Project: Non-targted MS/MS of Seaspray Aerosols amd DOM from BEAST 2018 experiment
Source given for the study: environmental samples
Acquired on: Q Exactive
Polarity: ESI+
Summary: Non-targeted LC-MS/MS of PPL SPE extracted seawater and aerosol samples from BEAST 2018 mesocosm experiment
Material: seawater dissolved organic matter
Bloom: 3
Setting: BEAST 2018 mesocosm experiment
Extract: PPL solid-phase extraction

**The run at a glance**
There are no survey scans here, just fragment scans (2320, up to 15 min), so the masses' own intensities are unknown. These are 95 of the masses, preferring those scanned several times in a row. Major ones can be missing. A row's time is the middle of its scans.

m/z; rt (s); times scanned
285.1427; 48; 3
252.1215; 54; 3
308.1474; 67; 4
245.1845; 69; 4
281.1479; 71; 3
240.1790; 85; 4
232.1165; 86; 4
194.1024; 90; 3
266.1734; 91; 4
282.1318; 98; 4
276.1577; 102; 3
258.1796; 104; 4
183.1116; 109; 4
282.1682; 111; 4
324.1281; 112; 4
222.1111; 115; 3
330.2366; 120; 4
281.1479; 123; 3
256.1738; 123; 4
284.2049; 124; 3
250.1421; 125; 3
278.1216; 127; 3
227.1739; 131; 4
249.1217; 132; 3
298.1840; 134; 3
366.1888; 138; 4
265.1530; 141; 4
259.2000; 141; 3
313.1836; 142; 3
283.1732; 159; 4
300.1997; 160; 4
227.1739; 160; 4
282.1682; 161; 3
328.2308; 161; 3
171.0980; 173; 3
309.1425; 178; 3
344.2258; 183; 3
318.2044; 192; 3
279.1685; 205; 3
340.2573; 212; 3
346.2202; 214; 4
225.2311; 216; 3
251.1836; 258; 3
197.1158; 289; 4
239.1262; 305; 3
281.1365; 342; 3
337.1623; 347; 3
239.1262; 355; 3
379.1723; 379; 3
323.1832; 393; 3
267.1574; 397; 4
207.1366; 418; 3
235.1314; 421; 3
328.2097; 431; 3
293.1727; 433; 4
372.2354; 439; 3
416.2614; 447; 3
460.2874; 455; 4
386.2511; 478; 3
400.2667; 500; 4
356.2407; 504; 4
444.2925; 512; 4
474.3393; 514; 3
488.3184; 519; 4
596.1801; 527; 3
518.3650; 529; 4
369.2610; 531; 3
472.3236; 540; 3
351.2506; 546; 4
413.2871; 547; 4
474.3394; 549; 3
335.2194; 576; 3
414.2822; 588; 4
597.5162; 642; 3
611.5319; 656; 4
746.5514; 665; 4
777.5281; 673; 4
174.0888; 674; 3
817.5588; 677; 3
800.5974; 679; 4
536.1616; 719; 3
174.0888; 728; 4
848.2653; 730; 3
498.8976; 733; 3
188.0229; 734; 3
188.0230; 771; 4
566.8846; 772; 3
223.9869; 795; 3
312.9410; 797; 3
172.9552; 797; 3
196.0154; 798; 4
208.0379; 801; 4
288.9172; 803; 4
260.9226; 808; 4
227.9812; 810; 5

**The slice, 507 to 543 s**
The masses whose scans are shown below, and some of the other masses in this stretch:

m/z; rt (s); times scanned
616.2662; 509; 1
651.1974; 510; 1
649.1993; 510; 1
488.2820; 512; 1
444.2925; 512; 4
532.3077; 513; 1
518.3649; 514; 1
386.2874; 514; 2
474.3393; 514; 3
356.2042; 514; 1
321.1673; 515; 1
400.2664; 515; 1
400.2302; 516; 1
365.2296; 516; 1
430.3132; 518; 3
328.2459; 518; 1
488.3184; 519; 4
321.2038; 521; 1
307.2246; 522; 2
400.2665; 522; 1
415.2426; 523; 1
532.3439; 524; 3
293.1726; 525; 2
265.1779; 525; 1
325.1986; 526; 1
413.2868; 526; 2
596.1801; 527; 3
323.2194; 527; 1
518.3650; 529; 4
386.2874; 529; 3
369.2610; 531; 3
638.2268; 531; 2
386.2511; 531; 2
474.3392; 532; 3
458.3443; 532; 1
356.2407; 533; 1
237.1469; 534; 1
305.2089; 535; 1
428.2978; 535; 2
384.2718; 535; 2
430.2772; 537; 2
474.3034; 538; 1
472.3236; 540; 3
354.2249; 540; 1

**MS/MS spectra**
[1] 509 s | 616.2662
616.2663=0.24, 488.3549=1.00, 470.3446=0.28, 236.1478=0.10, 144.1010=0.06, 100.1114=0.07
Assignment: Fragments with one fitting formula: 144.1010 C7H14NO2+, 100.1114 C6H14N+. Formula: undetermined. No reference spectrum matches.

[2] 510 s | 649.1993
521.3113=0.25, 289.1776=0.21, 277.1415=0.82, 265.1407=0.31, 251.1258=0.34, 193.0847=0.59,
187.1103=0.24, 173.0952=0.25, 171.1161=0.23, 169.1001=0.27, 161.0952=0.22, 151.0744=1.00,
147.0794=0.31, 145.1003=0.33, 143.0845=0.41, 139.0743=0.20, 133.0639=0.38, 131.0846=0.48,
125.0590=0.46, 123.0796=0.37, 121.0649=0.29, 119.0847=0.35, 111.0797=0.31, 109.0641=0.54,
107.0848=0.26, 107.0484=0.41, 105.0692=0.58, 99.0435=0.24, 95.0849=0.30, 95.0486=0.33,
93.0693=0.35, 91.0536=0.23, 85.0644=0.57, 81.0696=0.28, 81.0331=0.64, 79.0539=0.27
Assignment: Fragments with one fitting formula: 171.1161 C13H15+, 169.1001 C13H13+, 151.0744 C9H11O2+, 145.1003 C11H13+, 143.0845 C11H11+, 139.0743 C8H11O2+, 131.0846 C10H11+, 125.0590 C7H9O2+, 123.0796 C8H11O+, 119.0847 C9H11+, 111.0797 C7H11O+, 109.0641 C7H9O+, 107.0848 C8H11+, 107.0484 C7H7O+, 105.0692 C8H9+, 99.0435 C5H7O2+, 95.0849 C7H11+, 95.0486 C6H7O+, 93.0693 C7H9+, 91.0536 C7H7+, 85.0644 C5H9O+, 81.0696 C6H9+, 81.0331 C5H5O+, 79.0539 C6H7+. Often a marker: 91.0536 (benzyl or tropylium); isomers are possible. Candidate ion formulas, none certain: C20H41O23+, score 0.33; C36H34NaO10+, score 0.08. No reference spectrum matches.

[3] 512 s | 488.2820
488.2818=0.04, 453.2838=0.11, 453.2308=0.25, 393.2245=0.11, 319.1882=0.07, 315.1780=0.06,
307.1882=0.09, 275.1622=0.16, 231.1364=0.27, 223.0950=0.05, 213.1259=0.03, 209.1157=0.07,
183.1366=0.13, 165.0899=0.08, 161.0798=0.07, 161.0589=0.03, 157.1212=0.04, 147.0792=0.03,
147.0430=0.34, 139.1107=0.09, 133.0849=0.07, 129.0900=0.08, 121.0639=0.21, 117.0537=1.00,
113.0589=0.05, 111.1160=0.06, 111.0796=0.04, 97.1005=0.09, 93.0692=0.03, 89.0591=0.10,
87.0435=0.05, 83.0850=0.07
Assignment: Best ion formula, uncertain: C24H42NO9+. Confidence 0.56.
Fragment ions: 83.0850 = C6H11+; 87.0435 = C4H7O2+; 89.0591 = C4H9O2+; 97.1005 = C7H13+; 111.0796 = C7H11O+; 111.1160 = C8H15+; 113.0589 = C6H9O2+; 117.0537 = C5H9O3+; 121.0639 = C8H9O+; 129.0900 = C7H13O2+; 133.0849 = C6H13O3+; 139.1107 = C9H15O+; 147.0430 = C9H7O2+; 157.1212 = C9H17O2+; 161.0798 = C7H13O4+; 165.0899 = C10H13O2+; 183.1366 = C11H19O2+; 209.1157 = C12H17O3+; 223.0950 = C12H15O4+; 231.1364 = C15H19O2+; 307.1882 = C18H27O4+; 315.1780 = C16H27O6+; 393.2245 = C22H33O6+; 488.2818 = precursor

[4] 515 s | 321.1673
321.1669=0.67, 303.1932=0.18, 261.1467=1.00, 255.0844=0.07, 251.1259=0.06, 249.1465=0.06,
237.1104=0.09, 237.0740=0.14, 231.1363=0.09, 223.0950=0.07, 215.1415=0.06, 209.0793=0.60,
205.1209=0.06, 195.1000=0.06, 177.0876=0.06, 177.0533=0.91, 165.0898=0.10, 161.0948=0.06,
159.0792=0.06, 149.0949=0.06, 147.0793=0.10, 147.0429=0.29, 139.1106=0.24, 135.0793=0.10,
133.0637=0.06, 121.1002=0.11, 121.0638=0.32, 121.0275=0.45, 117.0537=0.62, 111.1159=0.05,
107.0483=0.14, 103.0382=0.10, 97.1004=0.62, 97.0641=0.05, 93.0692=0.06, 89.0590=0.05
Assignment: Best ion formula, uncertain: C18H25O5+. Confidence 0.84.
Fragment ions: 93.0692 = C7H9+; 97.0641 = C6H9O+; 97.1004 = C7H13+; 103.0382 = C4H7O3+; 107.0483 = C7H7O+; 111.1159 = C8H15+; 117.0537 = C5H9O3+; 121.0275 = C7H5O2+; 121.0638 = C8H9O+; 121.1002 = C9H13+; 133.0637 = C9H9O+; 135.0793 = C9H11O+; 139.1106 = C9H15O+; 147.0429 = C9H7O2+; 147.0793 = C10H11O+; 149.0949 = C10H13O+; 159.0792 = C11H11O+; 161.0948 = C11H13O+; 165.0898 = C10H13O2+; 177.0533 = C10H9O3+; 195.1000 = C11H15O3+; 205.1209 = C13H17O2+; 209.0793 = C11H13O4+; 215.1415 = C15H19O+; 223.0950 = C12H15O4+; 231.1363 = C15H19O2+; 237.0740 = C12H13O5+; 237.1104 = C13H17O4+; 249.1465 = C15H21O3+; 251.1259 = C14H19O4+; 261.1467 = C16H21O3+; 321.1669 = precursor

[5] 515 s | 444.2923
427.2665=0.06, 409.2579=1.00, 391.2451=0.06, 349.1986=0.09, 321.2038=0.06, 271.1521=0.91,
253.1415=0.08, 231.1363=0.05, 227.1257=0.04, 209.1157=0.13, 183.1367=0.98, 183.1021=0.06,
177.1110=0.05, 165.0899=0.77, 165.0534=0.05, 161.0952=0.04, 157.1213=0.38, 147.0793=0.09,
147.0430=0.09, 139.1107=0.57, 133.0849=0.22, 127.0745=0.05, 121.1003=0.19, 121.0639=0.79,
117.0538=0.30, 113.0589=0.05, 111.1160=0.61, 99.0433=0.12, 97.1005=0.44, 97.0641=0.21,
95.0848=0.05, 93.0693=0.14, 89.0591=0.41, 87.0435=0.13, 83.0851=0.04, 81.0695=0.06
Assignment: C23H42NO7+; most likely C23H38O7 as [M+NH4]+. No structure assigned. Confidence 0.99.
Fragment ions: 81.0695 = C6H9+; 83.0851 = C6H11+; 87.0435 = C4H7O2+; 89.0591 = C4H9O2+; 93.0693 = C7H9+; 95.0848 = C7H11+; 97.0641 = C6H9O+; 97.1005 = C7H13+; 99.0433 = C5H7O2+; 111.1160 = C8H15+; 113.0589 = C6H9O2+; 117.0538 = C5H9O3+; 121.0639 = C8H9O+; 121.1003 = C9H13+; 127.0745 = C7H11O2+; 133.0849 = C6H13O3+; 139.1107 = C9H15O+; 147.0430 = C9H7O2+; 147.0793 = C10H11O+; 157.1213 = C9H17O2+; 165.0534 = C9H9O3+; 165.0899 = C10H13O2+; 177.1110 = C8H17O4+; 183.1367 = C11H19O2+; 209.1157 = C12H17O3+; 231.1363 = C15H19O2+; 253.1415 = C14H21O4+; 271.1521 = C14H23O5+; 349.1986 = C20H29O5+; 391.2451 = C23H35O5+; 427.2665 = C23H39O7+

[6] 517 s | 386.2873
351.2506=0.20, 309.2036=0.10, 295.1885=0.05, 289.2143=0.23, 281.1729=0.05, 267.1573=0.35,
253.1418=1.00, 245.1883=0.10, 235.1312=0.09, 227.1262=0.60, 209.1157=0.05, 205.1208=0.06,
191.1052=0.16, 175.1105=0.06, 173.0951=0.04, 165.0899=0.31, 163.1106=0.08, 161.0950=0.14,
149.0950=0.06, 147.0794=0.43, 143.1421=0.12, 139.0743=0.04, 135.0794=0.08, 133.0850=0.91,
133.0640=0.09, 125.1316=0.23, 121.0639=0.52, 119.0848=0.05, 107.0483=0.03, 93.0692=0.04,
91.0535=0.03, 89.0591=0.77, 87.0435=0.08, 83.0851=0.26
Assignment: C21H40NO5+; most likely C21H36O5 as [M+NH4]+. No structure assigned. Confidence 1.00.
Fragment ions: 83.0851 = C6H11+; 87.0435 = C4H7O2+; 93.0692 = C7H9+; 119.0848 = C9H11+; 121.0639 = C8H9O+; 125.1316 = C9H17+; 133.0640 = C9H9O+; 135.0794 = C9H11O+; 139.0743 = C8H11O2+; 143.1421 = C9H19O+; 147.0794 = C10H11O+; 149.0950 = C10H13O+; 161.0950 = C11H13O+; 163.1106 = C11H15O+; 165.0899 = C10H13O2+; 175.1105 = C12H15O+; 191.1052 = C12H15O2+; 205.1208 = C13H17O2+; 209.1157 = C12H17O3+; 227.1262 = C12H19O4+; 289.2143 = C19H29O2+; 309.2036 = C18H29O4+; 351.2506 = C21H35O4+

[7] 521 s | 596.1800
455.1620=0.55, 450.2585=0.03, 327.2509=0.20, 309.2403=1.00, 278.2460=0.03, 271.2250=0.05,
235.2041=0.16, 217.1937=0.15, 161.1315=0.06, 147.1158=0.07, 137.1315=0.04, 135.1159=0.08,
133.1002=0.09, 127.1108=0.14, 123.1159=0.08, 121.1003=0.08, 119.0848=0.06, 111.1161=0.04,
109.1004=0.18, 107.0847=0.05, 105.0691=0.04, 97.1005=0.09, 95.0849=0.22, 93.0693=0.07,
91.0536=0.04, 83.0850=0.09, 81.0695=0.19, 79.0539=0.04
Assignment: Mass differences fit C2H8NO4P to 455.1620. Fragments with one fitting formula: 161.1315 C12H17+, 147.1158 C11H15+, 135.1159 C10H15+, 133.1002 C10H13+, 127.1108 C8H15O+, 123.1159 C9H15+, 121.1003 C9H13+, 119.0848 C9H11+, 109.1004 C8H13+, 107.0847 C8H11+, 97.1005 C7H13+, 95.0849 C7H11+, 93.0693 C7H9+, 83.0850 C6H11+, 81.0695 C6H9+. Formula: undetermined. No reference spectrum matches.

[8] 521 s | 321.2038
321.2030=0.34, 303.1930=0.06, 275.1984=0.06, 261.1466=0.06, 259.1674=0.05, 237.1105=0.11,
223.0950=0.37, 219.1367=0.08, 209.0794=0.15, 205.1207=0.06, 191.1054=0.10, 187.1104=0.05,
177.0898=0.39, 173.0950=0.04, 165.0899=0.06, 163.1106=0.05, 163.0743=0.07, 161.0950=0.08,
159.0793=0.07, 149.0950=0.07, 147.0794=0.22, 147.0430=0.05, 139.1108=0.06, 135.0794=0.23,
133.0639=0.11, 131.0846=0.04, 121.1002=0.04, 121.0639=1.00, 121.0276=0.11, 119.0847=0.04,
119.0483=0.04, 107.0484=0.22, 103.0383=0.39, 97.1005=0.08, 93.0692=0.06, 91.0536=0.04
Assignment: Ion formula C19H29O4+; adduct and structure open. Confidence 0.99.
Fragment ions: 93.0692 = C7H9+; 97.1005 = C7H13+; 103.0383 = C4H7O3+; 107.0484 = C7H7O+; 119.0847 = C9H11+; 121.0276 = C7H5O2+; 121.0639 = C8H9O+; 133.0639 = C9H9O+; 135.0794 = C9H11O+; 139.1108 = C9H15O+; 147.0430 = C9H7O2+; 147.0794 = C10H11O+; 149.0950 = C10H13O+; 159.0793 = C11H11O+; 161.0950 = C11H13O+; 163.0743 = C10H11O2+; 163.1106 = C11H15O+; 165.0899 = C10H13O2+; 173.0950 = C12H13O+; 177.0898 = C11H13O2+; 187.1104 = C13H15O+; 191.1054 = C12H15O2+; 205.1207 = C13H17O2+; 209.0794 = C11H13O4+; 219.1367 = C14H19O2+; 223.0950 = C12H15O4+; 237.1105 = C13H17O4+; 259.1674 = C17H23O2+; 261.1466 = C16H21O3+; 275.1984 = C18H27O2+; 303.1930 = C19H27O3+; 321.2030 = precursor

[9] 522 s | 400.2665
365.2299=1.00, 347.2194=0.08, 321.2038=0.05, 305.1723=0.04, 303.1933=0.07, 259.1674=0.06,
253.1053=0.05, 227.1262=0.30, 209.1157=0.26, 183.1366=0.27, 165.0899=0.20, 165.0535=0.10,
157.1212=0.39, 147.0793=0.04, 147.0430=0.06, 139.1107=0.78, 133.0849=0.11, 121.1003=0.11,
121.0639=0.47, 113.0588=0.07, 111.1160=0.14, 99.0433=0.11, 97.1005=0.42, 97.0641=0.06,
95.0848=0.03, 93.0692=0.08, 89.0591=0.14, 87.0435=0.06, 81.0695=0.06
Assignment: Ion formula C21H38NO6+; adduct and structure open. Confidence 0.99.
Fragment ions: 81.0695 = C6H9+; 87.0435 = C4H7O2+; 93.0692 = C7H9+; 97.0641 = C6H9O+; 97.1005 = C7H13+; 99.0433 = C5H7O2+; 111.1160 = C8H15+; 113.0588 = C6H9O2+; 121.0639 = C8H9O+; 121.1003 = C9H13+; 139.1107 = C9H15O+; 147.0430 = C9H7O2+; 157.1212 = C9H17O2+; 165.0535 = C9H9O3+; 165.0899 = C10H13O2+; 183.1366 = C11H19O2+; 209.1157 = C12H17O3+; 227.1262 = C12H19O4+; 303.1933 = C19H27O3+; 321.2038 = C19H29O4+; 347.2194 = C21H31O4+; 365.2299 = C21H33O5+

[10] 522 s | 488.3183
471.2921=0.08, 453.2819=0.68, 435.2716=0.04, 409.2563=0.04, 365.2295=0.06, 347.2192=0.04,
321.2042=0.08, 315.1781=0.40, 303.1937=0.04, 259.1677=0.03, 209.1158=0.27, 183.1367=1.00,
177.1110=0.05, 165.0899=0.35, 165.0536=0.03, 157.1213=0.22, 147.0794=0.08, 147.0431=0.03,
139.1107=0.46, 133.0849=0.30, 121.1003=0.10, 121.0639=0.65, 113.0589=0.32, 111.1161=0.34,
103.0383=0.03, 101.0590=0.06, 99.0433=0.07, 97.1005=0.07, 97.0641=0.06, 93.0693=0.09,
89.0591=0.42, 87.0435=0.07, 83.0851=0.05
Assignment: C25H46NO8+; most likely C25H42O8 as [M+NH4]+. No structure assigned. Confidence 0.99.
Fragment ions: 83.0851 = C6H11+; 87.0435 = C4H7O2+; 89.0591 = C4H9O2+; 93.0693 = C7H9+; 97.0641 = C6H9O+; 97.1005 = C7H13+; 99.0433 = C5H7O2+; 101.0590 = C5H9O2+; 111.1161 = C8H15+; 113.0589 = C6H9O2+; 121.0639 = C8H9O+; 121.1003 = C9H13+; 133.0849 = C6H13O3+; 139.1107 = C9H15O+; 147.0794 = C10H11O+; 157.1213 = C9H17O2+; 165.0899 = C10H13O2+; 177.1110 = C8H17O4+; 183.1367 = C11H19O2+; 209.1158 = C12H17O3+; 315.1781 = C16H27O6+; 409.2563 = C23H37O6+; 435.2716 = C25H39O6+; 453.2819 = C25H41O7+; 471.2921 = C25H43O8+

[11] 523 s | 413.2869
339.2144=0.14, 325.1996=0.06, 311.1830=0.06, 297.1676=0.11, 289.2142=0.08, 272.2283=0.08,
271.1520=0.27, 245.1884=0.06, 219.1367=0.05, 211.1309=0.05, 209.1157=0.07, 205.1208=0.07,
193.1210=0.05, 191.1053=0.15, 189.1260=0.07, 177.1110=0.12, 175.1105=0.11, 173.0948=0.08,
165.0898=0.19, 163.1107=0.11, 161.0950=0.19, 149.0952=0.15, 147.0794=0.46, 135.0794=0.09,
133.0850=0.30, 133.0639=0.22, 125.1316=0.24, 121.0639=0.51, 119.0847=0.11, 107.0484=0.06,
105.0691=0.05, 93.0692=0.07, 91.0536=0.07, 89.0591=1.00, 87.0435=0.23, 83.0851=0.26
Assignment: Ion formula C23H41O6+; adduct and structure open. Confidence 1.00.
Fragment ions: 83.0851 = C6H11+; 87.0435 = C4H7O2+; 91.0536 = C7H7+; 93.0692 = C7H9+; 105.0691 = C8H9+; 107.0484 = C7H7O+; 119.0847 = C9H11+; 121.0639 = C8H9O+; 125.1316 = C9H17+; 133.0639 = C9H9O+; 135.0794 = C9H11O+; 147.0794 = C10H11O+; 149.0952 = C10H13O+; 161.0950 = C11H13O+; 163.1107 = C11H15O+; 165.0898 = C10H13O2+; 173.0948 = C12H13O+; 175.1105 = C12H15O+; 189.1260 = C13H17O+; 191.1053 = C12H15O2+; 193.1210 = C12H17O2+; 205.1208 = C13H17O2+; 209.1157 = C12H17O3+; 211.1309 = C12H19O3+; 219.1367 = C14H19O2+; 271.1520 = C14H23O5+; 297.1676 = C16H25O5+; 311.1830 = C17H27O5+; 325.1996 = C18H29O5+; 339.2144 = C19H31O5+

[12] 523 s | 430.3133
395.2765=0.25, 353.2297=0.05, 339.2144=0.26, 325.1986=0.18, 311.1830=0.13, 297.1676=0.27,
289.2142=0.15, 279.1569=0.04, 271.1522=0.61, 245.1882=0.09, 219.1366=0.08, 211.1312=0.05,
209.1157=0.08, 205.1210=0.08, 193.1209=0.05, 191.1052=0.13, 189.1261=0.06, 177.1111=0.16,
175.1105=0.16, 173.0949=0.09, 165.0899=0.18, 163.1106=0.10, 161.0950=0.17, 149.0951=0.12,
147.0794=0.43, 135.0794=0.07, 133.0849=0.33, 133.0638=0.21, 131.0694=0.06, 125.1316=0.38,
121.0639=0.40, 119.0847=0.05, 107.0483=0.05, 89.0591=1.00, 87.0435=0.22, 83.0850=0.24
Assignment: C23H44NO6+; most likely C23H40O6 as [M+NH4]+. No structure assigned. Confidence 0.99.
Fragment ions: 83.0850 = C6H11+; 87.0435 = C4H7O2+; 107.0483 = C7H7O+; 119.0847 = C9H11+; 121.0639 = C8H9O+; 125.1316 = C9H17+; 131.0694 = C6H11O3+; 133.0638 = C9H9O+; 135.0794 = C9H11O+; 147.0794 = C10H11O+; 149.0951 = C10H13O+; 161.0950 = C11H13O+; 163.1106 = C11H15O+; 165.0899 = C10H13O2+; 173.0949 = C12H13O+; 175.1105 = C12H15O+; 189.1261 = C13H17O+; 191.1052 = C12H15O2+; 193.1209 = C12H17O2+; 205.1210 = C13H17O2+; 209.1157 = C12H17O3+; 211.1312 = C12H19O3+; 219.1366 = C14H19O2+; 271.1522 = C14H23O5+; 353.2297 = C20H33O5+; 395.2765 = C23H39O5+

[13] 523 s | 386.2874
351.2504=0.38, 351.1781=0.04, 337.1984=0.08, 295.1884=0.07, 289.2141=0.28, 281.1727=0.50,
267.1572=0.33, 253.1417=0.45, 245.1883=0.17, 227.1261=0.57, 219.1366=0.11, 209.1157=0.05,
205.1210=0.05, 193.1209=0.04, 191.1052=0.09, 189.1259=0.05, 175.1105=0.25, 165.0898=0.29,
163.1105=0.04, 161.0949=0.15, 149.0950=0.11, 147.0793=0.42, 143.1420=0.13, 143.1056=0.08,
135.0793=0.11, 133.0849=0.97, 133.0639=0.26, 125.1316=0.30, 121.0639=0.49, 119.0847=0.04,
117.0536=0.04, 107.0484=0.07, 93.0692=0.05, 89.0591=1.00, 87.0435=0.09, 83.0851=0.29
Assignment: C21H40NO5+; most likely C21H36O5 as [M+NH4]+. No structure assigned. Confidence 1.00.
Fragment ions: 83.0851 = C6H11+; 87.0435 = C4H7O2+; 93.0692 = C7H9+; 107.0484 = C7H7O+; 119.0847 = C9H11+; 121.0639 = C8H9O+; 125.1316 = C9H17+; 133.0639 = C9H9O+; 135.0793 = C9H11O+; 143.1056 = C8H15O2+; 143.1420 = C9H19O+; 147.0793 = C10H11O+; 149.0950 = C10H13O+; 161.0949 = C11H13O+; 165.0898 = C10H13O2+; 175.1105 = C12H15O+; 189.1259 = C13H17O+; 191.1052 = C12H15O2+; 205.1210 = C13H17O2+; 209.1157 = C12H17O3+; 227.1261 = C12H19O4+; 289.2141 = C19H29O2+; 351.2504 = C21H35O4+

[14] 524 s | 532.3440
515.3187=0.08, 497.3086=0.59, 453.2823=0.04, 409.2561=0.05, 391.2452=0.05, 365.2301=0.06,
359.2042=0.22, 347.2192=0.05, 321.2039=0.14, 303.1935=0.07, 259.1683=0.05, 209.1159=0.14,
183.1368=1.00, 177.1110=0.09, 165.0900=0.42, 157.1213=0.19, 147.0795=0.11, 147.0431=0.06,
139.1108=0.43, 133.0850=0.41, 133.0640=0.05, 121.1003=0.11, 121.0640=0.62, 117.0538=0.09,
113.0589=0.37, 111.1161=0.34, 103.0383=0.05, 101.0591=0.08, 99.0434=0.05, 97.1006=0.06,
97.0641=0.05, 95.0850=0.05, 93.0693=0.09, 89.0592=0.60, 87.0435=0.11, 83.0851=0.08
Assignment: C27H50NO9+; most likely C27H46O9 as [M+NH4]+. No structure assigned. Confidence 0.94.
Fragment ions: 83.0851 = C6H11+; 87.0435 = C4H7O2+; 89.0592 = C4H9O2+; 93.0693 = C7H9+; 95.0850 = C7H11+; 97.0641 = C6H9O+; 97.1006 = C7H13+; 99.0434 = C5H7O2+; 101.0591 = C5H9O2+; 103.0383 = C4H7O3+; 111.1161 = C8H15+; 113.0589 = C6H9O2+; 117.0538 = C5H9O3+; 121.0640 = C8H9O+; 121.1003 = C9H13+; 133.0640 = C9H9O+; 133.0850 = C6H13O3+; 139.1108 = C9H15O+; 147.0431 = C9H7O2+; 147.0795 = C10H11O+; 157.1213 = C9H17O2+; 165.0900 = C10H13O2+; 177.1110 = C8H17O4+; 183.1368 = C11H19O2+; 209.1159 = C12H17O3+; 259.1683 = C17H23O2+; 359.2042 = C18H31O7+; 453.2823 = C25H41O7+; 497.3086 = C27H45O8+; 515.3187 = C27H47O9+

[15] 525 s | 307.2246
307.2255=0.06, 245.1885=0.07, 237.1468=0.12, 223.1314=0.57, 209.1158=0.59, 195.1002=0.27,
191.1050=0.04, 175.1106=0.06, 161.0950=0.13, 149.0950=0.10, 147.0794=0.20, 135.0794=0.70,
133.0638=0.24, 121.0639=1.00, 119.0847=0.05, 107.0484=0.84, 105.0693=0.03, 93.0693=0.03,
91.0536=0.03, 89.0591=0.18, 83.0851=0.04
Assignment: Ion formula C19H31O3+; adduct and structure open. Confidence 1.00.
Fragment ions: 83.0851 = C6H11+; 107.0484 = C7H7O+; 119.0847 = C9H11+; 121.0639 = C8H9O+; 133.0638 = C9H9O+; 135.0794 = C9H11O+; 147.0794 = C10H11O+; 149.0950 = C10H13O+; 161.0950 = C11H13O+; 175.1106 = C12H15O+; 195.1002 = C11H15O3+; 209.1158 = C12H17O3+; 223.1314 = C13H19O3+; 237.1468 = C14H21O3+; 245.1885 = C17H25O+; 307.2255 = precursor

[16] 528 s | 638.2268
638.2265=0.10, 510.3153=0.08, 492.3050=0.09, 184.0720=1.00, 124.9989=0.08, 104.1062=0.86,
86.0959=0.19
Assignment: Fragments with one fitting formula: 104.1062 C5H14NO+, 86.0959 C5H12N+. Often a marker: 104.1062 (choline); isomers are possible. Formula: undetermined. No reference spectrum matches.

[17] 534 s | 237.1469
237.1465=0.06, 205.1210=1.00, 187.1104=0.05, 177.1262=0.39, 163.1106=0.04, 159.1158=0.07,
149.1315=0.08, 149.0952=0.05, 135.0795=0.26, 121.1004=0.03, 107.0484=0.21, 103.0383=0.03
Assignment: C14H21O3+; most likely C14H20O3 as [M+H]+. No structure assigned. Confidence 0.90.
Fragment ions: 107.0484 = C7H7O+; 135.0795 = C9H11O+; 149.0952 = C10H13O+; 149.1315 = C11H17+; 159.1158 = C12H15+; 177.1262 = C12H17O+; 187.1104 = C13H15O+; 205.1210 = C13H17O2+; 237.1465 = precursor

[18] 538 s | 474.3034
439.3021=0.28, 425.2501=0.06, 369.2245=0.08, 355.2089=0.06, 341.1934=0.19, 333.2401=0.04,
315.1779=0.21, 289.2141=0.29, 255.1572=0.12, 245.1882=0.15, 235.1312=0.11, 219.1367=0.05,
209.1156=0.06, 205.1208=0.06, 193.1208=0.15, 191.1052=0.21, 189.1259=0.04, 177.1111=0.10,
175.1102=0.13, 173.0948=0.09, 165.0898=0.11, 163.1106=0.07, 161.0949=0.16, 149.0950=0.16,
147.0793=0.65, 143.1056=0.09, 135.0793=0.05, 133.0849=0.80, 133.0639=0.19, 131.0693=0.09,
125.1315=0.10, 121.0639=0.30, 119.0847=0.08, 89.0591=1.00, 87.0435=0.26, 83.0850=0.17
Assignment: Candidate ion formulas, none certain: C24H44NO8+, score 0.69. The first would be C24H40O8 as [M+NH4]+. Under C24H44NO8+: peaks explained: 425.2501 C23H37O7+, 369.2245 C20H33O6+, 355.2089 C19H31O6+, 341.1934 C18H29O6+, 333.2401 C21H33O3+, 315.1779 C16H27O6+, 255.1572 C14H23O4+, 245.1882 C17H25O+, 235.1312 C14H19O3+, 219.1367 C14H19O2+, 209.1156 C12H17O3+, 205.1208 C13H17O2+, 193.1208 C12H17O2+, 191.1052 C12H15O2+, 189.1259 C13H17O+, 177.1111 C8H17O4+, 175.1102 C12H15O+, 173.0948 C12H13O+, 165.0898 C10H13O2+, 163.1106 C11H15O+, 161.0949 C11H13O+, 149.0950 C10H13O+, 147.0793 C10H11O+, 143.1056 C8H15O2+, 135.0793 C9H11O+, 133.0849 C6H13O3+, 133.0639 C9H9O+, 131.0693 C6H11O3+, 125.1315 C9H17+, 121.0639 C8H9O+, 119.0847 C9H11+, 89.0591 C4H9O2+, 87.0435 C4H7O2+, 83.0850 C6H11+. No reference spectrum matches.

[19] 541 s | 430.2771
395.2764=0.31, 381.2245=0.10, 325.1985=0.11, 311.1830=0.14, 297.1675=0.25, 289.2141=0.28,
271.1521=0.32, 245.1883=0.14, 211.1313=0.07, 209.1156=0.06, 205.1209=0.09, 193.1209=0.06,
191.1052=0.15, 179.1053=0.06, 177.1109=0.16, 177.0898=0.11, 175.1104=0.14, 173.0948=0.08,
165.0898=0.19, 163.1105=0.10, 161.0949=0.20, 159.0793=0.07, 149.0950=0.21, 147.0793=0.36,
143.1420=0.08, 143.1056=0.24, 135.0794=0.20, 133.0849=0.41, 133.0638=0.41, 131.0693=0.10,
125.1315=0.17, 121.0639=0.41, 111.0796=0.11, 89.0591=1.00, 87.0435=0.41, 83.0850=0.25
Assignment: C22H40NO7+; most likely C22H36O7 as [M+NH4]+. No structure assigned. Confidence 0.82.
Fragment ions: 83.0850 = C6H11+; 87.0435 = C4H7O2+; 89.0591 = C4H9O2+; 111.0796 = C7H11O+; 121.0639 = C8H9O+; 125.1315 = C9H17+; 131.0693 = C6H11O3+; 133.0638 = C9H9O+; 133.0849 = C6H13O3+; 135.0794 = C9H11O+; 143.1056 = C8H15O2+; 143.1420 = C9H19O+; 147.0793 = C10H11O+; 149.0950 = C10H13O+; 159.0793 = C11H11O+; 161.0949 = C11H13O+; 163.1105 = C11H15O+; 165.0898 = C10H13O2+; 173.0948 = C12H13O+; 175.1104 = C12H15O+; 177.0898 = C11H13O2+; 177.1109 = C8H17O4+; 179.1053 = C11H15O2+; 191.1052 = C12H15O2+; 193.1209 = C12H17O2+; 205.1209 = C13H17O2+; 209.1156 = C12H17O3+; 211.1313 = C12H19O3+; 271.1521 = C14H23O5+; 289.2141 = C19H29O2+; 297.1675 = C16H25O5+; 311.1830 = C17H27O5+; 325.1985 = C18H29O5+; 381.2245 = C21H33O6+

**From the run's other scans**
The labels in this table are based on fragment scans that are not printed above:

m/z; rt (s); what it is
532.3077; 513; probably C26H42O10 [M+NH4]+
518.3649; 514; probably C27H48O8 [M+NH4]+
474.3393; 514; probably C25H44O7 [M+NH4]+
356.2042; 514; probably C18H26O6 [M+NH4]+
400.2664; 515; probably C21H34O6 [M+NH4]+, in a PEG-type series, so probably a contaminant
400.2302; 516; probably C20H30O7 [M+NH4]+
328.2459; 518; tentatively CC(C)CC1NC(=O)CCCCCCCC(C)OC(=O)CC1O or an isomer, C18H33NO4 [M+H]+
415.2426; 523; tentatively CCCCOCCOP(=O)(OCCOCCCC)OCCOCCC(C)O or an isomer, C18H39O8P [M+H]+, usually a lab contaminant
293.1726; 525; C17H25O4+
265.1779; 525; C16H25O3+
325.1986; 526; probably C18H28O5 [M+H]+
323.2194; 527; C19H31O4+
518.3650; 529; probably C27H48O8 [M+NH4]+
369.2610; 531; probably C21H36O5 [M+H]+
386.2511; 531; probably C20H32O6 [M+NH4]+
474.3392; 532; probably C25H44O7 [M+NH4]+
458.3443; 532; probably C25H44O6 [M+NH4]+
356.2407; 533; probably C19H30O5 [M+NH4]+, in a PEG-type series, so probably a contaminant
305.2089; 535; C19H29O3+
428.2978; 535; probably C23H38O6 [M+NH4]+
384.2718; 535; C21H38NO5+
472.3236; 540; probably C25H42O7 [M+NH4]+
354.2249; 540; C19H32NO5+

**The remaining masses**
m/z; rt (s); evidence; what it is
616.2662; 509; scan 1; unknown
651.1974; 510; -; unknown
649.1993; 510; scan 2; unknown
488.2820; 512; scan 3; tentatively C24H42NO9+
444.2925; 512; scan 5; probably C23H38O7 [M+NH4]+, in a PEG-type series, so probably a contaminant
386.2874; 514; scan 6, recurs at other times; probably C21H36O5 [M+NH4]+ (perhaps background, or a peak's tail)
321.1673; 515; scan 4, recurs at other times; tentatively C18H25O5+ (perhaps background, or a peak's tail)
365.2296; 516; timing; probably [M+H-H2O]+ of the molecule that gives 400.2664 (C21H34O6), in a PEG-type series, so probably a contaminant
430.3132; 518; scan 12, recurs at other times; probably C23H40O6 [M+NH4]+ (perhaps background, or a peak's tail)
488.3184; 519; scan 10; probably C25H42O8 [M+NH4]+, in a PEG-type series, so probably a contaminant
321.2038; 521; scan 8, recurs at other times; C19H29O4+ (perhaps background, or a peak's tail)
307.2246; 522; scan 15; C19H31O3+
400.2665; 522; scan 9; C21H38NO6+, in a PEG-type series, so probably a contaminant
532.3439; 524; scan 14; probably C27H46O9 [M+NH4]+, in a PEG-type series, so probably a contaminant
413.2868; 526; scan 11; C23H41O6+
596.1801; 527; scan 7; unknown
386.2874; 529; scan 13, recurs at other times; probably C21H36O5 [M+NH4]+ (perhaps background, or a peak's tail)
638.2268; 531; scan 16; unknown
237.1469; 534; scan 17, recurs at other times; probably C14H20O3 [M+H]+ (perhaps background, or a peak's tail)
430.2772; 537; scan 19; probably C22H36O7 [M+NH4]+
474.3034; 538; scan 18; unknown

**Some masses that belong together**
- At 515 s, 2 masses probably come from one molecule, C21H34O6, in a PEG-type series, so probably a contaminant: 400.2664 [M+NH4]+ and 365.2296 [M+H-H2O]+.